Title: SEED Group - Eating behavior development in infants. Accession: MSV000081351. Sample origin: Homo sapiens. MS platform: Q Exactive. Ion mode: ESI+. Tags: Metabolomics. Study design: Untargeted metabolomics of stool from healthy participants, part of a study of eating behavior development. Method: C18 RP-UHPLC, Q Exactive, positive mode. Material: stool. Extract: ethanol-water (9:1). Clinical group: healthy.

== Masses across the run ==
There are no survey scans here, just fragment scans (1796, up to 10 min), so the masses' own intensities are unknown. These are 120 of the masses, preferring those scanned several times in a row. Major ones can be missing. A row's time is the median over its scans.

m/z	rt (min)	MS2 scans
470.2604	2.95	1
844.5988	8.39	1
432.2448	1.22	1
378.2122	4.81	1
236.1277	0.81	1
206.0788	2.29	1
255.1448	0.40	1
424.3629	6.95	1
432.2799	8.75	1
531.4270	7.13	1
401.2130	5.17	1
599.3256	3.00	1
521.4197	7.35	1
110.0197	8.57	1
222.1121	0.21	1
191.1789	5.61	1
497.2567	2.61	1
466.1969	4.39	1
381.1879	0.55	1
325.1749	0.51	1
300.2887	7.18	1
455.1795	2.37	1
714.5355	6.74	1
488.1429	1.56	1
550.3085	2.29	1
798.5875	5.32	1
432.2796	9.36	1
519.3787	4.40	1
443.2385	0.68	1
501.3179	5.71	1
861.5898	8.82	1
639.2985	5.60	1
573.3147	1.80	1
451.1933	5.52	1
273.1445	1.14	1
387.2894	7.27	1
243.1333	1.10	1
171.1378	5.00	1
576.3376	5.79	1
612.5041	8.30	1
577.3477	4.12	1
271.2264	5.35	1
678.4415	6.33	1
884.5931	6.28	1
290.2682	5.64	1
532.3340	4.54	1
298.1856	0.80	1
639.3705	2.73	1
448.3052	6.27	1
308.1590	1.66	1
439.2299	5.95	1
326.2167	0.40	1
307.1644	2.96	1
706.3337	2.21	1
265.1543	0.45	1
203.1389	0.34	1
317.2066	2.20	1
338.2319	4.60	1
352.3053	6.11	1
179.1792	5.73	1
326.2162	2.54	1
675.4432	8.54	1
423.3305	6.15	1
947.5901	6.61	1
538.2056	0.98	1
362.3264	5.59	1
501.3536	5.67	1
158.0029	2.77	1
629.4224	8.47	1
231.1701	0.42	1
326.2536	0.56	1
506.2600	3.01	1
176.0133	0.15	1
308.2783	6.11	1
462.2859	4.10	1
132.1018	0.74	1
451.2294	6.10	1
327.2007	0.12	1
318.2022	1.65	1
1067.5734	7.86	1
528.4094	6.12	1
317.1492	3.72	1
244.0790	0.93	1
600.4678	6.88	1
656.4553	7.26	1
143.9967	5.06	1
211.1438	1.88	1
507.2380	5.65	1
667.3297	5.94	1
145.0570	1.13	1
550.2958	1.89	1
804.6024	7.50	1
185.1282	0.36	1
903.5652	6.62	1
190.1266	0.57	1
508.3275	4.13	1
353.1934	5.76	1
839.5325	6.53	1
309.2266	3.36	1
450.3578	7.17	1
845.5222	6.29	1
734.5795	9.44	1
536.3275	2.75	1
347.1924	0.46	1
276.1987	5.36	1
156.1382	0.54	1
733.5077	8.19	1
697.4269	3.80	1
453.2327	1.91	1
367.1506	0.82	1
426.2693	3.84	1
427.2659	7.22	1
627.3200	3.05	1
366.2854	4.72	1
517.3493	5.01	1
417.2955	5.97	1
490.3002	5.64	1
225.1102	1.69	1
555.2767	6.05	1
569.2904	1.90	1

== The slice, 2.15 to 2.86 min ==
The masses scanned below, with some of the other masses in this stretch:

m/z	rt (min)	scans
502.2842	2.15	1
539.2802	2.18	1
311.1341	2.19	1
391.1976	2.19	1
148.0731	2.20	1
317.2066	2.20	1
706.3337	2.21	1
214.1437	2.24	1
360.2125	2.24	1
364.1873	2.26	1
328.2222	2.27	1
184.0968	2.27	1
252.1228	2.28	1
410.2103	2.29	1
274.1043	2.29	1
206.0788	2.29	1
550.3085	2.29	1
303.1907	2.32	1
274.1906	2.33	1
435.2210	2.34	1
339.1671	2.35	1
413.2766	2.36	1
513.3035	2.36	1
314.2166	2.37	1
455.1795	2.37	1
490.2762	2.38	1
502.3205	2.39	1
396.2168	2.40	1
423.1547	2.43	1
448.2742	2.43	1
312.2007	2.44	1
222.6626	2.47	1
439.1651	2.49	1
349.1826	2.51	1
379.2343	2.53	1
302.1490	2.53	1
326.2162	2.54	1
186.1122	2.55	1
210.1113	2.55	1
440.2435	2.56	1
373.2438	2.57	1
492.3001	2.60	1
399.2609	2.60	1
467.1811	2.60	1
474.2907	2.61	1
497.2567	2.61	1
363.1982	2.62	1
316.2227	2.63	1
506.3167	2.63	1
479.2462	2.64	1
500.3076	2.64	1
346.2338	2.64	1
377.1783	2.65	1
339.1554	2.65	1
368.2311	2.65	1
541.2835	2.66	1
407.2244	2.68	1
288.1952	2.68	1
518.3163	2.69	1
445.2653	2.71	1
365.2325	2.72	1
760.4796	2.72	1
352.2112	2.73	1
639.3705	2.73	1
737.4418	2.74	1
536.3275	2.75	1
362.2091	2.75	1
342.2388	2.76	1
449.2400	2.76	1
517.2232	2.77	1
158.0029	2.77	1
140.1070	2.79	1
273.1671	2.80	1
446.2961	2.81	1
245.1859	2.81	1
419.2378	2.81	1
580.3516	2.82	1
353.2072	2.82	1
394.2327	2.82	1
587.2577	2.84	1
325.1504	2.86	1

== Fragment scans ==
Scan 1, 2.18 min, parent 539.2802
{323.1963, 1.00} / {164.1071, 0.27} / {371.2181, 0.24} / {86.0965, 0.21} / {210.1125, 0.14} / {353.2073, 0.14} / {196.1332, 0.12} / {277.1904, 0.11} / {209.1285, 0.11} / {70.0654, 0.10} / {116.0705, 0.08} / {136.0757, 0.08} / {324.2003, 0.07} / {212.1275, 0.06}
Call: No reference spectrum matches. Formula candidates: C27H43N2O7S+, score 0.13. Small ions: 164.1071 C10H14NO+, 136.0757 C8H10NO+, 116.0705 C5H10NO2+, 86.0965 C5H12N+, 70.0654 C4H8N+.

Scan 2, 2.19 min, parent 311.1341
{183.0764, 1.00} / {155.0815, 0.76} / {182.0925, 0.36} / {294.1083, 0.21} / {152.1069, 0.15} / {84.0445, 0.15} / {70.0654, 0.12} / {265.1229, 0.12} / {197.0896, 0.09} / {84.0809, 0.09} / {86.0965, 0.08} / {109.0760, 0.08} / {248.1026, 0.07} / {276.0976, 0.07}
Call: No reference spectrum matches. Formula candidates: C13H19N4O5+, score 0.87. Top candidate: [M+H]+ of C13H18N4O5. Assuming C13H19N4O5+: assigned product ions: 294.1083 C13H16N3O5+, 276.0976 C13H14N3O4+, 248.1026 C12H14N3O3+, 183.0764 C8H11N2O3+, 182.0925 C8H12N3O2+, 155.0815 C7H11N2O2+, 152.1069 C9H14NO+, 109.0760 C6H9N2+, 86.0965 C5H12N+, 84.0809 C5H10N+, 84.0445 C4H6NO+, 70.0654 C4H8N+. Mass differences fit NH3 to 294.1083, C5H7NO3 to 182.0925.

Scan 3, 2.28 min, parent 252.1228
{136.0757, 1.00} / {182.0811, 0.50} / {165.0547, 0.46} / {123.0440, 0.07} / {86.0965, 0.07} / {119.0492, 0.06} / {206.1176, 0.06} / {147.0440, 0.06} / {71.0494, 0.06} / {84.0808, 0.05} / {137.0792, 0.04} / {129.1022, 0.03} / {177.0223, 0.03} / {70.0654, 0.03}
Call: [M+H]+ of Tyr-C4:0 (C13H17NO4); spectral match. CCCC(=O)NC(Cc1ccc(O)cc1)C(=O)O.
Assigned peaks: 206.1176 C12H16NO2+; 182.0811 C9H12NO3+ (*NC(Cc1ccc(O)cc1)C(=O)O); 165.0547 C9H9O3+ (*C(Cc1ccc(O)cc1)C(=O)O); 147.0440 C9H7O2+; 136.0757 C8H10NO+ tyrosine immonium; 123.0440 C7H7O2+; 119.0492 C8H7O+; 71.0494 C4H7O+ (*C(=O)CCC)

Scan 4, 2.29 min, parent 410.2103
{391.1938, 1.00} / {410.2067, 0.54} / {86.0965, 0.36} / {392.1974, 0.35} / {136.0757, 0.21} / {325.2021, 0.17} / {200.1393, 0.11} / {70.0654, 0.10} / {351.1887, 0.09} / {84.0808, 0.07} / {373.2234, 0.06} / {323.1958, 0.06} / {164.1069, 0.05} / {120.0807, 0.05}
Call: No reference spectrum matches. Formula: undetermined. Small ions: 164.1069 C10H14NO+, 136.0757 C8H10NO+, 120.0807 C8H10N+, 86.0965 C5H12N+, 84.0808 C5H10N+, 70.0654 C4H8N+.

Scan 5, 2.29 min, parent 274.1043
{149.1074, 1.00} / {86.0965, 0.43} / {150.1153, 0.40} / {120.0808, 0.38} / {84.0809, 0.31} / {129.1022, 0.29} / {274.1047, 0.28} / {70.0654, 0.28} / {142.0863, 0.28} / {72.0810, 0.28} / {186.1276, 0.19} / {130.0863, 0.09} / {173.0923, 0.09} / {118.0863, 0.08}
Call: Elutes with scan 3, and together they fit one molecule, C13H17NO4, as [M+H]+ there and [M+Na]+ here. So this ion is probably C13H17NNaO4+.
Assigned peaks: 274.1047 C13H17NNaO4+ (precursor); 142.0863 C7H12NO2+; 130.0863 C6H12NO2+; 120.0808 C8H10N+; 118.0863 C5H12NO2+; 86.0965 C5H12N+; 84.0809 C5H10N+; 72.0810 C4H10N+; 70.0654 C4H8N+

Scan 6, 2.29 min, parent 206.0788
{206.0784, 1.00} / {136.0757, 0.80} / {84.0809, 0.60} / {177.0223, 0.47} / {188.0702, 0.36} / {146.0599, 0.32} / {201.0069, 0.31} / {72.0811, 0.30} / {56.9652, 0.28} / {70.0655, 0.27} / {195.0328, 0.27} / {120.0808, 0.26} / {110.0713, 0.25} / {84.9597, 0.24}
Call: Ion formula C9H13NNaO3+; adduct and structure open. This ion alone may not settle the call. (p = 0.98).
Assigned peaks: 206.0784 C9H13NNaO3+ (precursor); 146.0599 C9H8NO+; 136.0757 C8H10NO+; 120.0808 C8H10N+; 84.0809 C5H10N+; 72.0811 C4H10N+; 70.0655 C4H8N+

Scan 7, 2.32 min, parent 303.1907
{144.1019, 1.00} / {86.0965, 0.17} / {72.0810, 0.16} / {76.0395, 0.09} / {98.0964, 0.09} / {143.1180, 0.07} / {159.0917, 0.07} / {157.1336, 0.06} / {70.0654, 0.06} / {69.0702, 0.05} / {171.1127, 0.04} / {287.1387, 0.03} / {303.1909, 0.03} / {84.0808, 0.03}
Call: Likely formula C14H26N2O5 ([M+H]+, ion C14H27N2O5+). (p = 0.93). Likely class: Carboxylic acids and derivatives.
Assigned peaks: 303.1909 C14H27N2O5+ (precursor); 159.0917 C10H11N2+; 157.1336 C8H17N2O+; 144.1019 C7H14NO2+; 143.1180 C7H15N2O+; 98.0964 C6H12N+; 86.0965 C5H12N+; 76.0395 C2H6NO2+; 72.0810 C4H10N+; 70.0654 C4H8N+; 69.0702 C5H9+

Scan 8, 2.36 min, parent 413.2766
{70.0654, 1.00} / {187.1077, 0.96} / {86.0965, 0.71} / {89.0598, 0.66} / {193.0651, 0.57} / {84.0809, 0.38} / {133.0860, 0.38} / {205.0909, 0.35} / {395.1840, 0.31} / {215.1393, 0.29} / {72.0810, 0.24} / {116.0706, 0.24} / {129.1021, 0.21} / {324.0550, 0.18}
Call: Likely formula C20H36N4O5 ([M+H]+, ion C20H37N4O5+). A better scan would help confirm this. (p = 0.75).
Assigned peaks: 215.1393 C10H19N2O3+; 193.0651 C14H9O+; 187.1077 C8H15N2O3+; 129.1021 C6H13N2O+; 116.0706 C5H10NO2+; 86.0965 C5H12N+; 84.0809 C5H10N+; 72.0810 C4H10N+; 70.0654 C4H8N+
Ranked candidates for C20H36N4O5 [M+H]+: CC(C)C(N)C(=O)NC(C(=O)NC(C(=O)N1CCCC1C(=O)O)C(C)C)C(C)C (in silico) 0.14; not listed 0.86

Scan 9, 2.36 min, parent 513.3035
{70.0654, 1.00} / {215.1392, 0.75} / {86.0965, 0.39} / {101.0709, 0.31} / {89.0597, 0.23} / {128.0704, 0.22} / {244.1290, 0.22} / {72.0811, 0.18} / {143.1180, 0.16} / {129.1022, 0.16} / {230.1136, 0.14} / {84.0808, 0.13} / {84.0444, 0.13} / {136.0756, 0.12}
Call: Likely formula C23H40N6O7 ([M+H]+, ion C23H41N6O7+). (p = 0.91).
Assigned peaks: 244.1290 C10H18N3O4+; 230.1136 C9H16N3O4+; 215.1392 C10H19N2O3+; 143.1180 C7H15N2O+; 136.0756 C8H10NO+; 129.1022 C6H13N2O+; 128.0704 C6H10NO2+; 101.0709 C4H9N2O+; 89.0597 C4H9O2+; 86.0965 C5H12N+; 84.0808 C5H10N+; 84.0444 C4H6NO+; 72.0811 C4H10N+; 70.0654 C4H8N+

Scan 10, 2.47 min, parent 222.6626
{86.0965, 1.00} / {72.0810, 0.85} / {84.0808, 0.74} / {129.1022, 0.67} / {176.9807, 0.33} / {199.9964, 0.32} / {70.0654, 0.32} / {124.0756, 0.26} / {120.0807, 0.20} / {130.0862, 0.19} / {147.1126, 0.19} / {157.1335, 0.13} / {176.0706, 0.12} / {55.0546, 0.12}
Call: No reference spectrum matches. Formula: undetermined.

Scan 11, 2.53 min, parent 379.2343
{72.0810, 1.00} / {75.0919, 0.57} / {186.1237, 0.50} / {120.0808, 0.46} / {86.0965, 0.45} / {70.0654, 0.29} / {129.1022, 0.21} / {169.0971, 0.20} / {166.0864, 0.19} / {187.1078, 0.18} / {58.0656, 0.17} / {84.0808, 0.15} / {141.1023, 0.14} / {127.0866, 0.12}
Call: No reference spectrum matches. Formula candidates: C19H31N4O4+, score 0.12. Small ions: 169.0971 C8H13N2O2+, 141.1023 C7H13N2O+, 129.1022 C6H13N2O+, 127.0866 C6H11N2O+, 120.0808 C8H10N+, 86.0965 C5H12N+, 84.0808 C5H10N+, 75.0919 C3H11N2+, 72.0810 C4H10N+, 70.0654 C4H8N+, 58.0656 C3H8N+.

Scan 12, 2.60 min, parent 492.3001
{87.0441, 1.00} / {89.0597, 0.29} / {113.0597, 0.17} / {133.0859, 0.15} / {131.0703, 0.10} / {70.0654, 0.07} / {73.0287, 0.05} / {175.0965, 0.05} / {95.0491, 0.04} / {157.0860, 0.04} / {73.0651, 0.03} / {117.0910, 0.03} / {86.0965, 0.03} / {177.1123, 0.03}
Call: [M+NH4]+ of C20H42O12; a weak lead is OCCOCCOCCOCCOCCOOCCOCCOCCOCCOCCO or something close to it. (p = 0.52). Likely class: Organooxygen compounds.
Assigned peaks: 175.0965 C8H15O4+; 131.0703 C6H11O3+; 113.0597 C6H9O2+; 95.0491 C6H7O+; 89.0597 C4H9O2+; 87.0441 C4H7O2+; 73.0287 C3H5O2+
Ranked candidates for C20H42O12 [M+NH4]+: OCCOCCOCCOCCOCCOOCCOCCOCCOCCOCCO 0.20; not listed 0.80

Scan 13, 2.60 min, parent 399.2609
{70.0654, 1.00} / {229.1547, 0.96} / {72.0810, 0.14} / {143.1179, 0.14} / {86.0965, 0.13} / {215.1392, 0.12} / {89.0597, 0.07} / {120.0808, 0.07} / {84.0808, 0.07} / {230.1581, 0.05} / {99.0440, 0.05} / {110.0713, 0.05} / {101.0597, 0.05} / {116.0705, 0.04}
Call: [M+H]+ of C19H34N4O5; a weak lead is CCC(C)C(NC(=O)C1CCCN1C(=O)C(NC(=O)C(C)N)C(C)C)C(=O)O or something close to it. (p = 0.52).
Assigned peaks: 229.1547 C11H21N2O3+; 215.1392 C10H19N2O3+; 143.1179 C7H15N2O+; 120.0808 C8H10N+; 116.0705 C5H10NO2+; 110.0713 C5H8N3+; 101.0597 C5H9O2+; 99.0440 C5H7O2+; 86.0965 C5H12N+; 84.0808 C5H10N+; 72.0810 C4H10N+; 70.0654 C4H8N+
Ranked candidates for C19H34N4O5 [M+H]+: CCC(C)C(NC(=O)C1CCCN1C(=O)C(NC(=O)C(C)N)C(C)C)C(=O)O 0.19; CC(C)CC(NC(=O)C1CCCN1C(=O)C(NC(=O)C(C)N)C(C)C)C(=O)O (in silico) 0.03; not listed 0.78

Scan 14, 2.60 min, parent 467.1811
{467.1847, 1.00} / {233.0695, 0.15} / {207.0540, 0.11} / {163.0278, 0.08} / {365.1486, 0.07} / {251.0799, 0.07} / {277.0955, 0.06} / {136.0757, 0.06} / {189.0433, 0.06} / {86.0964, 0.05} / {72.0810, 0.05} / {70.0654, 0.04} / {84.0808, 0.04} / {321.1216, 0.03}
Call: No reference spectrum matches. Formula: undetermined. Small ions: 136.0757 C8H10NO+, 86.0964 C5H12N+, 84.0808 C5H10N+, 72.0810 C4H10N+, 70.0654 C4H8N+.

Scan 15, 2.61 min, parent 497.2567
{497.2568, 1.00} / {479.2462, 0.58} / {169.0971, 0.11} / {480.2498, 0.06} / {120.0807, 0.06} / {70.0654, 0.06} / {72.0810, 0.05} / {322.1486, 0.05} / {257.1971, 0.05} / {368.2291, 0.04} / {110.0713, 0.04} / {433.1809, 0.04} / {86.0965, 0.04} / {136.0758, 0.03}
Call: Appears at about the same time as scan 12, and together they fit one molecule, C20H42O12, as [M+NH4]+ there and [M+Na]+ here. [M+Na]+ of C20H42O12; a weak lead is OCCOCCOCCOCCOCCOOCCOCCOCCOCCOCCO or something close to it. (p = 0.52). Likely class: Organooxygen compounds. This ion alone may not settle the call.
Assigned peaks: 497.2568 C20H42NaO12+ (precursor); 479.2462 C20H40NaO11+

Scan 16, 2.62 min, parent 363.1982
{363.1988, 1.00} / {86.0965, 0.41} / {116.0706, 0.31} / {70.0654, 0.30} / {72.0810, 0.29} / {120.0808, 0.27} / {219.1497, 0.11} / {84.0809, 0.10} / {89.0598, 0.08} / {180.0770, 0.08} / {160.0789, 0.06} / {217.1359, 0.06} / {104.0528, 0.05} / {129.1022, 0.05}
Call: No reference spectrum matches. Formula candidates: C13H27N6O6+, score 0.21. Small ions: 129.1022 C6H13N2O+, 120.0808 C8H10N+, 116.0706 C5H10NO2+, 89.0598 C4H9O2+, 86.0965 C5H12N+, 84.0809 C5H10N+, 72.0810 C4H10N+, 70.0654 C4H8N+.

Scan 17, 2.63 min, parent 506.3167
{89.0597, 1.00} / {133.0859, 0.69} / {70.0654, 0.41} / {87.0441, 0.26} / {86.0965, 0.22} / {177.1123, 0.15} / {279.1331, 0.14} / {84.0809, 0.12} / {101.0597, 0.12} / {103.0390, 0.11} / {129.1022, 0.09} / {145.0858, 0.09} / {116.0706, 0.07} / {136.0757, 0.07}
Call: Best ion formula, uncertain: C21H48NO12+. (p = 0.68).
Assigned peaks: 177.1123 C8H17O4+; 145.0858 C7H13O3+; 103.0390 C4H7O3+; 101.0597 C5H9O2+; 89.0597 C4H9O2+; 87.0441 C4H7O2+

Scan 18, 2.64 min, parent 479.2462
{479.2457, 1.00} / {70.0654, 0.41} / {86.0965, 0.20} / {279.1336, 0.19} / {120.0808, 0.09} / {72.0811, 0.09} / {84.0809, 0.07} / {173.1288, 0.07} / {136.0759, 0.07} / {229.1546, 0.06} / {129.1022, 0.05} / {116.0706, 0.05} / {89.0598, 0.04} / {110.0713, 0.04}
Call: Likely formula C21H36N4O7 ([M+Na]+, ion C21H36N4NaO7+). This ion alone may not settle the call. (p = 0.84).
Assigned peaks: 479.2457 C21H36N4NaO7+ (precursor); 279.1336 C14H19N2O4+; 229.1546 C11H21N2O3+; 173.1288 C8H17N2O2+; 136.0759 C8H10NO+; 129.1022 C6H13N2O+; 120.0808 C8H10N+; 116.0706 C5H10NO2+; 110.0713 C5H8N3+; 89.0598 C4H9O2+; 86.0965 C5H12N+; 84.0809 C5H10N+; 72.0811 C4H10N+; 70.0654 C4H8N+

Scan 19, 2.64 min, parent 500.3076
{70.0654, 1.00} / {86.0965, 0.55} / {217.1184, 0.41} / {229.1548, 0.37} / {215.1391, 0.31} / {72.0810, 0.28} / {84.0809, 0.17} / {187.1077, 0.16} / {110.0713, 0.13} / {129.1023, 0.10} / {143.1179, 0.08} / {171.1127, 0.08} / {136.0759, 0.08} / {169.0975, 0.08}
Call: Likely formula C23H41N5O7 ([M+H]+, ion C23H42N5O7+). (p = 0.83).
Assigned peaks: 229.1548 C11H21N2O3+; 217.1184 C9H17N2O4+; 215.1391 C10H19N2O3+; 187.1077 C8H15N2O3+; 171.1127 C8H15N2O2+; 169.0975 C8H13N2O2+; 143.1179 C7H15N2O+; 136.0759 C8H10NO+; 129.1023 C6H13N2O+; 110.0713 C5H8N3+; 86.0965 C5H12N+; 84.0809 C5H10N+; 72.0810 C4H10N+; 70.0654 C4H8N+

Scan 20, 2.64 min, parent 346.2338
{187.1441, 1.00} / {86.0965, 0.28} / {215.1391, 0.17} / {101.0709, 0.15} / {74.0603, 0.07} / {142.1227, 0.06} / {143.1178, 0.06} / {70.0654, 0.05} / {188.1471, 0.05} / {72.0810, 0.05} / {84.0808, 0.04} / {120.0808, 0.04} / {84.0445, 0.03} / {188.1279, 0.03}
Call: Likely formula C16H31N3O5 ([M+H]+, ion C16H32N3O5+). (p = 0.97). Likely class: Polypeptides.
Assigned peaks: 215.1391 C10H19N2O3+; 187.1441 C9H19N2O2+; 143.1178 C7H15N2O+; 142.1227 C8H16NO+; 101.0709 C4H9N2O+; 86.0965 C5H12N+; 84.0808 C5H10N+; 74.0603 C3H8NO+; 72.0810 C4H10N+; 70.0654 C4H8N+
Ranked candidates for C16H31N3O5 [M+H]+: Thr-Ile-Ile, CCC(C)C(NC(=O)C(NC(=O)C(N)C(C)O)C(C)CC)C(=O)O 0.13; Thr-Ile-Leu, CCC(C)C(NC(=O)C(N)C(C)O)C(=O)NC(CC(C)C)C(=O)O 0.07; Thr-Leu-Ile, CCC(C)C(NC(=O)C(CC(C)C)NC(=O)C(N)C(C)O)C(=O)O 0.05; not listed 0.75

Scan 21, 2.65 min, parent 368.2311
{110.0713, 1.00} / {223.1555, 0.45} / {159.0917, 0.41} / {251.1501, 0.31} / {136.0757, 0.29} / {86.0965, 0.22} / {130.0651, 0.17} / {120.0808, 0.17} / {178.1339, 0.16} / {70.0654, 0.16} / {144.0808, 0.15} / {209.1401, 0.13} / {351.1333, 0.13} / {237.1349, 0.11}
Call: Best ion formula, uncertain: C17H30N5O4+. A better scan would help confirm this. (p = 0.54).
Assigned peaks: 251.1501 C12H19N4O2+; 237.1349 C11H17N4O2+; 223.1555 C11H19N4O+; 209.1401 C10H17N4O+; 178.1339 C10H16N3+; 159.0917 C10H11N2+; 144.0808 C10H10N+; 136.0757 C8H10NO+; 130.0651 C9H8N+; 120.0808 C8H10N+; 110.0713 C5H8N3+; 86.0965 C5H12N+; 70.0654 C4H8N+

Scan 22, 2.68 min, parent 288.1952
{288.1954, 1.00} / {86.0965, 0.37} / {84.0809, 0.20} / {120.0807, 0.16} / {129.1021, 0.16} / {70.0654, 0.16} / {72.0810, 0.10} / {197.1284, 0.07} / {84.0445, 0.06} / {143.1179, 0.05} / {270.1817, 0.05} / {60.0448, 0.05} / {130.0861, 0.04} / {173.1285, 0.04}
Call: Best ion formula, uncertain: C18H26NO2+. (p = 0.80).
Assigned peaks: 288.1954 C18H26NO2+ (precursor); 130.0861 C6H12NO2+; 120.0807 C8H10N+; 86.0965 C5H12N+; 84.0809 C5H10N+; 84.0445 C4H6NO+; 72.0810 C4H10N+; 70.0654 C4H8N+; 60.0448 C2H6NO+

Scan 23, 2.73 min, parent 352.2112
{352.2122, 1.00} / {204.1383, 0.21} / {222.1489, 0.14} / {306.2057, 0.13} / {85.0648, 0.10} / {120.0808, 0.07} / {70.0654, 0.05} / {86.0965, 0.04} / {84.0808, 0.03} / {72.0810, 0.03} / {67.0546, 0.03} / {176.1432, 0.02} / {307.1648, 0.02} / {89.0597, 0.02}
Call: Ion formula C19H30NO5+; adduct and structure open. (p = 1.00).
Assigned peaks: 352.2122 C19H30NO5+ (precursor); 306.2057 C18H28NO3+; 222.1489 C13H20NO2+; 204.1383 C13H18NO+; 176.1432 C12H18N+; 120.0808 C8H10N+; 86.0965 C5H12N+; 85.0648 C5H9O+; 84.0808 C5H10N+; 72.0810 C4H10N+; 70.0654 C4H8N+; 67.0546 C5H7+

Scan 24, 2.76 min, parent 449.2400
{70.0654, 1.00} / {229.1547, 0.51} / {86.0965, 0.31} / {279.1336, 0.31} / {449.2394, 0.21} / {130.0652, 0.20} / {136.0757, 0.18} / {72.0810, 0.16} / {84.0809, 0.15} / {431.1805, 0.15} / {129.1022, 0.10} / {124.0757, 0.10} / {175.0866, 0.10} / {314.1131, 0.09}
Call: Likely formula C22H32N4O6 ([M+H]+, ion C22H33N4O6+). (p = 0.92). Likely class: Polypeptides.
Assigned peaks: 449.2394 C22H33N4O6+ (precursor); 279.1336 C14H19N2O4+; 229.1547 C11H21N2O3+; 175.0866 C10H11N2O+; 136.0757 C8H10NO+; 130.0652 C9H8N+; 129.1022 C6H13N2O+; 124.0757 C7H10NO+; 86.0965 C5H12N+; 84.0809 C5H10N+; 72.0810 C4H10N+; 70.0654 C4H8N+
Ranked candidates for C22H32N4O6 [M+H]+: CCC(C)C(NC(=O)CN)C(=O)N1CCCC1C(=O)NC(Cc1ccc(O)cc1)C(=O)O (in silico) 0.09; CC(C)CC(NC(=O)CN)C(=O)N1CCCC1C(=O)NC(Cc1ccc(O)cc1)C(=O)O (in silico) 0.03; not listed 0.88

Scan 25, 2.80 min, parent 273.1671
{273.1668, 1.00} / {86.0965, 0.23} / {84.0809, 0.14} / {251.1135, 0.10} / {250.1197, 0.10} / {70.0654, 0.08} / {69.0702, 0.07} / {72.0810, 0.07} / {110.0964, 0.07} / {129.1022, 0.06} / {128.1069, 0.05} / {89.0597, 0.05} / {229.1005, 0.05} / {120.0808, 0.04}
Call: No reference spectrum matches. Formula: undetermined. Small ions: 129.1022 C6H13N2O+, 128.1069 C7H14NO+, 120.0808 C8H10N+, 110.0964 C7H12N+, 89.0597 C4H9O2+, 86.0965 C5H12N+, 84.0809 C5H10N+, 72.0810 C4H10N+, 70.0654 C4H8N+, 69.0702 C5H9+.

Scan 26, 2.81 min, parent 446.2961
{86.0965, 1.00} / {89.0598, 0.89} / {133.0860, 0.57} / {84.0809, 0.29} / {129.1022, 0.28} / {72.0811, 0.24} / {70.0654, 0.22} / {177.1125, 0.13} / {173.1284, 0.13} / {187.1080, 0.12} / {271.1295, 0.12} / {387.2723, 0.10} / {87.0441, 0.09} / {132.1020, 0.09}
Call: Likely formula C20H36N4O6 ([M+NH4]+, ion C20H40N5O6+). (p = 0.74).
Assigned peaks: 271.1295 C12H19N2O5+; 187.1080 C8H15N2O3+; 173.1284 C8H17N2O2+; 132.1020 C6H14NO2+; 129.1022 C6H13N2O+; 89.0598 C4H9O2+; 87.0441 C4H7O2+; 86.0965 C5H12N+; 84.0809 C5H10N+; 72.0811 C4H10N+; 70.0654 C4H8N+

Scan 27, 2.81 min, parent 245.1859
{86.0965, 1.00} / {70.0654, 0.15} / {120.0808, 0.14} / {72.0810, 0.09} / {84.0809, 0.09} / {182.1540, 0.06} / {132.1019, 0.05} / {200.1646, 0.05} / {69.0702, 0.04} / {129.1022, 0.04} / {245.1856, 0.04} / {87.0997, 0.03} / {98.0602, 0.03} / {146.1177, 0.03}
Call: [M+H]+ of C12H24N2O3; probably H-Leu-Ile-OH, CCC(C)C(NC(=O)C(N)CC(C)C)C(=O)O or a near isomer. (p = 0.71). Likely class: Carboxylic acids and derivatives.
Assigned peaks: 245.1856 C12H25N2O3+ (precursor); 200.1646 C11H22NO2+; 182.1540 C11H20NO+; 132.1019 C6H14NO2+; 129.1022 C6H13N2O+; 120.0808 C8H10N+; 86.0965 C5H12N+; 84.0809 C5H10N+; 72.0810 C4H10N+; 70.0654 C4H8N+; 69.0702 C5H9+
Ranked candidates for C12H24N2O3 [M+H]+: H-Leu-Ile-OH, CCC(C)C(NC(=O)C(N)CC(C)C)C(=O)O 0.10; Leucylleucine, CC(C)CC(N)C(=O)NC(CC(C)C)C(=O)O 0.05; H-Ile-Leu-OH, CCC(C)C(N)C(=O)NC(CC(C)C)C(=O)O 0.05; Isoleucylisoleucine, CCC(C)C(N)C(=O)NC(C(=O)O)C(C)CC 0.04; not listed 0.76

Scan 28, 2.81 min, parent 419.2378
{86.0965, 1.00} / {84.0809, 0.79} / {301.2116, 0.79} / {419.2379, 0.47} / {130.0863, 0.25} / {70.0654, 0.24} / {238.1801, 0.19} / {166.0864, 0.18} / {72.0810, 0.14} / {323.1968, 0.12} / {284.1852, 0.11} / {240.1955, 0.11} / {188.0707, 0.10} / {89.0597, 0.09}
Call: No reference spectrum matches. Formula candidates: C19H35N2O8+, score 0.50. Assuming C19H35N2O8+: peaks explained: 323.1968 C17H27N2O4+, 301.2116 C15H29N2O4+, 284.1852 C15H26NO4+, 240.1955 C14H26NO2+, 238.1801 C14H24NO2+, 188.0707 C11H10NO2+, 166.0864 C9H12NO2+, 130.0863 C6H12NO2+, 89.0597 C4H9O2+, 86.0965 C5H12N+, 84.0809 C5H10N+, 72.0810 C4H10N+, 70.0654 C4H8N+.

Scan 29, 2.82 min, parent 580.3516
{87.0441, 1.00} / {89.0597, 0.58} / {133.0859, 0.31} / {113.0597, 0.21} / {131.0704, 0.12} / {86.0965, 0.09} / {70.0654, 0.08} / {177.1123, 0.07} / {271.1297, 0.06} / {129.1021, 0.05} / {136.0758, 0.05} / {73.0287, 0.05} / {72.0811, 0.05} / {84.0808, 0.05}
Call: Best ion formula, uncertain: C24H54NO14+. (p = 0.66). Likely class: Organooxygen compounds.
Assigned peaks: 177.1123 C8H17O4+; 131.0704 C6H11O3+; 113.0597 C6H9O2+; 89.0597 C4H9O2+; 87.0441 C4H7O2+; 73.0287 C3H5O2+
Ranked candidates for C24H50O14 [M+NH4]+: OCCOCCOCCOCCOCCOCCOCCOCCOCCOCCOCCOCCOO 0.20; OCCOCCOCCOCCOCCOCCOOCCOCCOCCOCCOCCOCCO 0.04; not listed 0.76

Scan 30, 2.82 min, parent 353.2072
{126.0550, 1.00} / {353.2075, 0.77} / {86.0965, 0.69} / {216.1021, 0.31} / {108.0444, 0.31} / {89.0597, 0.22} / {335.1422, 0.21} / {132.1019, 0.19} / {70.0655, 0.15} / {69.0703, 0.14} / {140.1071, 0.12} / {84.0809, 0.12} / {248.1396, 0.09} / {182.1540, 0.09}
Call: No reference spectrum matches. Formula candidates: C18H29N2O5+, score 0.90. Top candidate: [M+H]+ of C18H28N2O5. Assuming C18H29N2O5+: fragment formulas: 182.1540 C11H20NO+, 140.1071 C8H14NO+, 132.1019 C6H14NO2+, 126.0550 C6H8NO2+, 108.0444 C6H6NO+, 86.0965 C5H12N+, 84.0809 C5H10N+, 70.0655 C4H8N+, 69.0703 C5H9+.

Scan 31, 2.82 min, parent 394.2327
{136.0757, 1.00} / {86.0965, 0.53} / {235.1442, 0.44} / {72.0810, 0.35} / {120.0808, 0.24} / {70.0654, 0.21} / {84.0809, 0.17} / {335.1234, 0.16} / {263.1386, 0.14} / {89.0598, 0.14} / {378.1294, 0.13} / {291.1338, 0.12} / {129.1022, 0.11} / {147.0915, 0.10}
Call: Likely formula C20H31N3O5 ([M+H]+, ion C20H32N3O5+). (p = 0.95).
Assigned peaks: 291.1338 C15H19N2O4+; 263.1386 C14H19N2O3+; 235.1442 C13H19N2O2+; 147.0915 C9H11N2+; 136.0757 C8H10NO+; 129.1022 C6H13N2O+; 120.0808 C8H10N+; 86.0965 C5H12N+; 84.0809 C5H10N+; 72.0810 C4H10N+; 70.0654 C4H8N+
Ranked candidates for C20H31N3O5 [M+H]+: Tyr-Val-Leu, CC(C)CC(NC(=O)C(NC(=O)C(N)Cc1ccc(O)cc1)C(C)C)C(=O)O 0.07; Val-Tyr-Ile, CCC(C)C(NC(=O)C(Cc1ccc(O)cc1)NC(=O)C(N)C(C)C)C(=O)O 0.03; not listed 0.90

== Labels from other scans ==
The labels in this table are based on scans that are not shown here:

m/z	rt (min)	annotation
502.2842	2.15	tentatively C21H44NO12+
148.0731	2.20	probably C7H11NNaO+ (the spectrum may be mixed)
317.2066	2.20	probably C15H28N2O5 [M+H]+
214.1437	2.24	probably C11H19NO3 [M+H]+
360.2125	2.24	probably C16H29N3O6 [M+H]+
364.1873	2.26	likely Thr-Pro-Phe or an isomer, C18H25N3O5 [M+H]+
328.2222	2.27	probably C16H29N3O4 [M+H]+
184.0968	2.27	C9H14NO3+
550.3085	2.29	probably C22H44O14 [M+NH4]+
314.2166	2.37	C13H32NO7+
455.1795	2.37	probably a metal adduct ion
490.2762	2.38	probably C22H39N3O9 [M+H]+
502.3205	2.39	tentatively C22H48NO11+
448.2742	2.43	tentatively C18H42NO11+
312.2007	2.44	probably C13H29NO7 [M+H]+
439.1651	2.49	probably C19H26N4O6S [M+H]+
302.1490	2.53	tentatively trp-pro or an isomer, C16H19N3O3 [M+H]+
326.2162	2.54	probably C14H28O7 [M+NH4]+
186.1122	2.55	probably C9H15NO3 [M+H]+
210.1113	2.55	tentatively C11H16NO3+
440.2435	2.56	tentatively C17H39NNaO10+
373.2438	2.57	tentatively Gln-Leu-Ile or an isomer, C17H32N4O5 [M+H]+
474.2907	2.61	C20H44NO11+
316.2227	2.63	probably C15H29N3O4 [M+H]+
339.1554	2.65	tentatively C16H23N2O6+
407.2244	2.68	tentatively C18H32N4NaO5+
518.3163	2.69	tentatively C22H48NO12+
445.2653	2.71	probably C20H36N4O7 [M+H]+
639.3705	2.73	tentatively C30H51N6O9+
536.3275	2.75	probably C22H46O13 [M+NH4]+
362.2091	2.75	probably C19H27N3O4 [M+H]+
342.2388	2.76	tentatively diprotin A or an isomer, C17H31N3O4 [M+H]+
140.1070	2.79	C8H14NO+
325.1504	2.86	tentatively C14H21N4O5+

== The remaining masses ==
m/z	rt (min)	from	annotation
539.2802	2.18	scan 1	not assigned
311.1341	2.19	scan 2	not assigned
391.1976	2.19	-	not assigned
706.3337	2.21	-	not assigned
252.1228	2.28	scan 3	putatively Tyr-C4:0, C13H17NO4 [M+H]+
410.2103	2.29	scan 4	not assigned
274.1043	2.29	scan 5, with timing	probably [M+Na]+ of the molecule that gives 252.1228 (putatively Tyr-C4:0)
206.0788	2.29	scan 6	probably C9H13NNaO3+
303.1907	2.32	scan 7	probably C14H26N2O5 [M+H]+
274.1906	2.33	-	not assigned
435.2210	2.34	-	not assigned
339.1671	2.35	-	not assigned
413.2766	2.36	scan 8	probably C20H36N4O5 [M+H]+
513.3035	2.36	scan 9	probably C23H40N6O7 [M+H]+
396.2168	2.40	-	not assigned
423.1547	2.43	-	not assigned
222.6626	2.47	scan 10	not assigned
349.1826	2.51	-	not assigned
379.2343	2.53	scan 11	not assigned
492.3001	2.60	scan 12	tentatively OCCOCCOCCOCCOCCOOCCOCCOCCOCCOCCO or an isomer, C20H42O12 [M+NH4]+, usually a lab contaminant
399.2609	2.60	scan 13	tentatively CCC(C)C(NC(=O)C1CCCN1C(=O)C(NC(=O)C(C)N)C(C)C)C(=O)O or an isomer, C19H34N4O5 [M+H]+
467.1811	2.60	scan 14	not assigned
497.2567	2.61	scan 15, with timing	probably [M+Na]+ of the molecule that gives 492.3001 (tentatively OCCOCCOCCOCCOCCOOCCOCCOCCOCCOCCO or an isomer), usually a lab contaminant
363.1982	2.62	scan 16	not assigned
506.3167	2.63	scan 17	tentatively C21H48NO12+, in a PEG-type series, so probably a contaminant
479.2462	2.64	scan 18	probably C21H36N4O7 [M+Na]+
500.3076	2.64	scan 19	probably C23H41N5O7 [M+H]+
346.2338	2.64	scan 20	probably C16H31N3O5 [M+H]+
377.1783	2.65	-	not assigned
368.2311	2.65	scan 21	tentatively C17H30N5O4+
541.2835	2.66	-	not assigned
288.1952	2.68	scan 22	tentatively C18H26NO2+
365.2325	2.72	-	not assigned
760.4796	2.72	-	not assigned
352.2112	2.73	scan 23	C19H30NO5+
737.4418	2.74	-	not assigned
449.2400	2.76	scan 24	probably C22H32N4O6 [M+H]+
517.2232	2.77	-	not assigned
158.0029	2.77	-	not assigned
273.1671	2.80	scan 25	not assigned
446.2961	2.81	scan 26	probably C20H36N4O6 [M+NH4]+
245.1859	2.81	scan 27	likely H-Leu-Ile-OH or an isomer, C12H24N2O3 [M+H]+
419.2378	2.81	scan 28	not assigned
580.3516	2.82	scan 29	tentatively C24H54NO14+
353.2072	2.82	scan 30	not assigned
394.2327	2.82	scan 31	probably C20H31N3O5 [M+H]+
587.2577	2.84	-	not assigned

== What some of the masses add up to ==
- At 2.28 min, 2 masses probably come from one molecule, putatively Tyr-C4:0 (C13H17NO4): 252.1228 [M+H]+ and 274.1043 [M+Na]+.
- At 2.60 min, 2 masses probably come from one molecule, tentatively OCCOCCOCCOCCOCCOOCCOCCOCCOCCOCCO or an isomer (C20H42O12), usually a lab contaminant: 492.3001 [M+NH4]+ and 497.2567 [M+Na]+.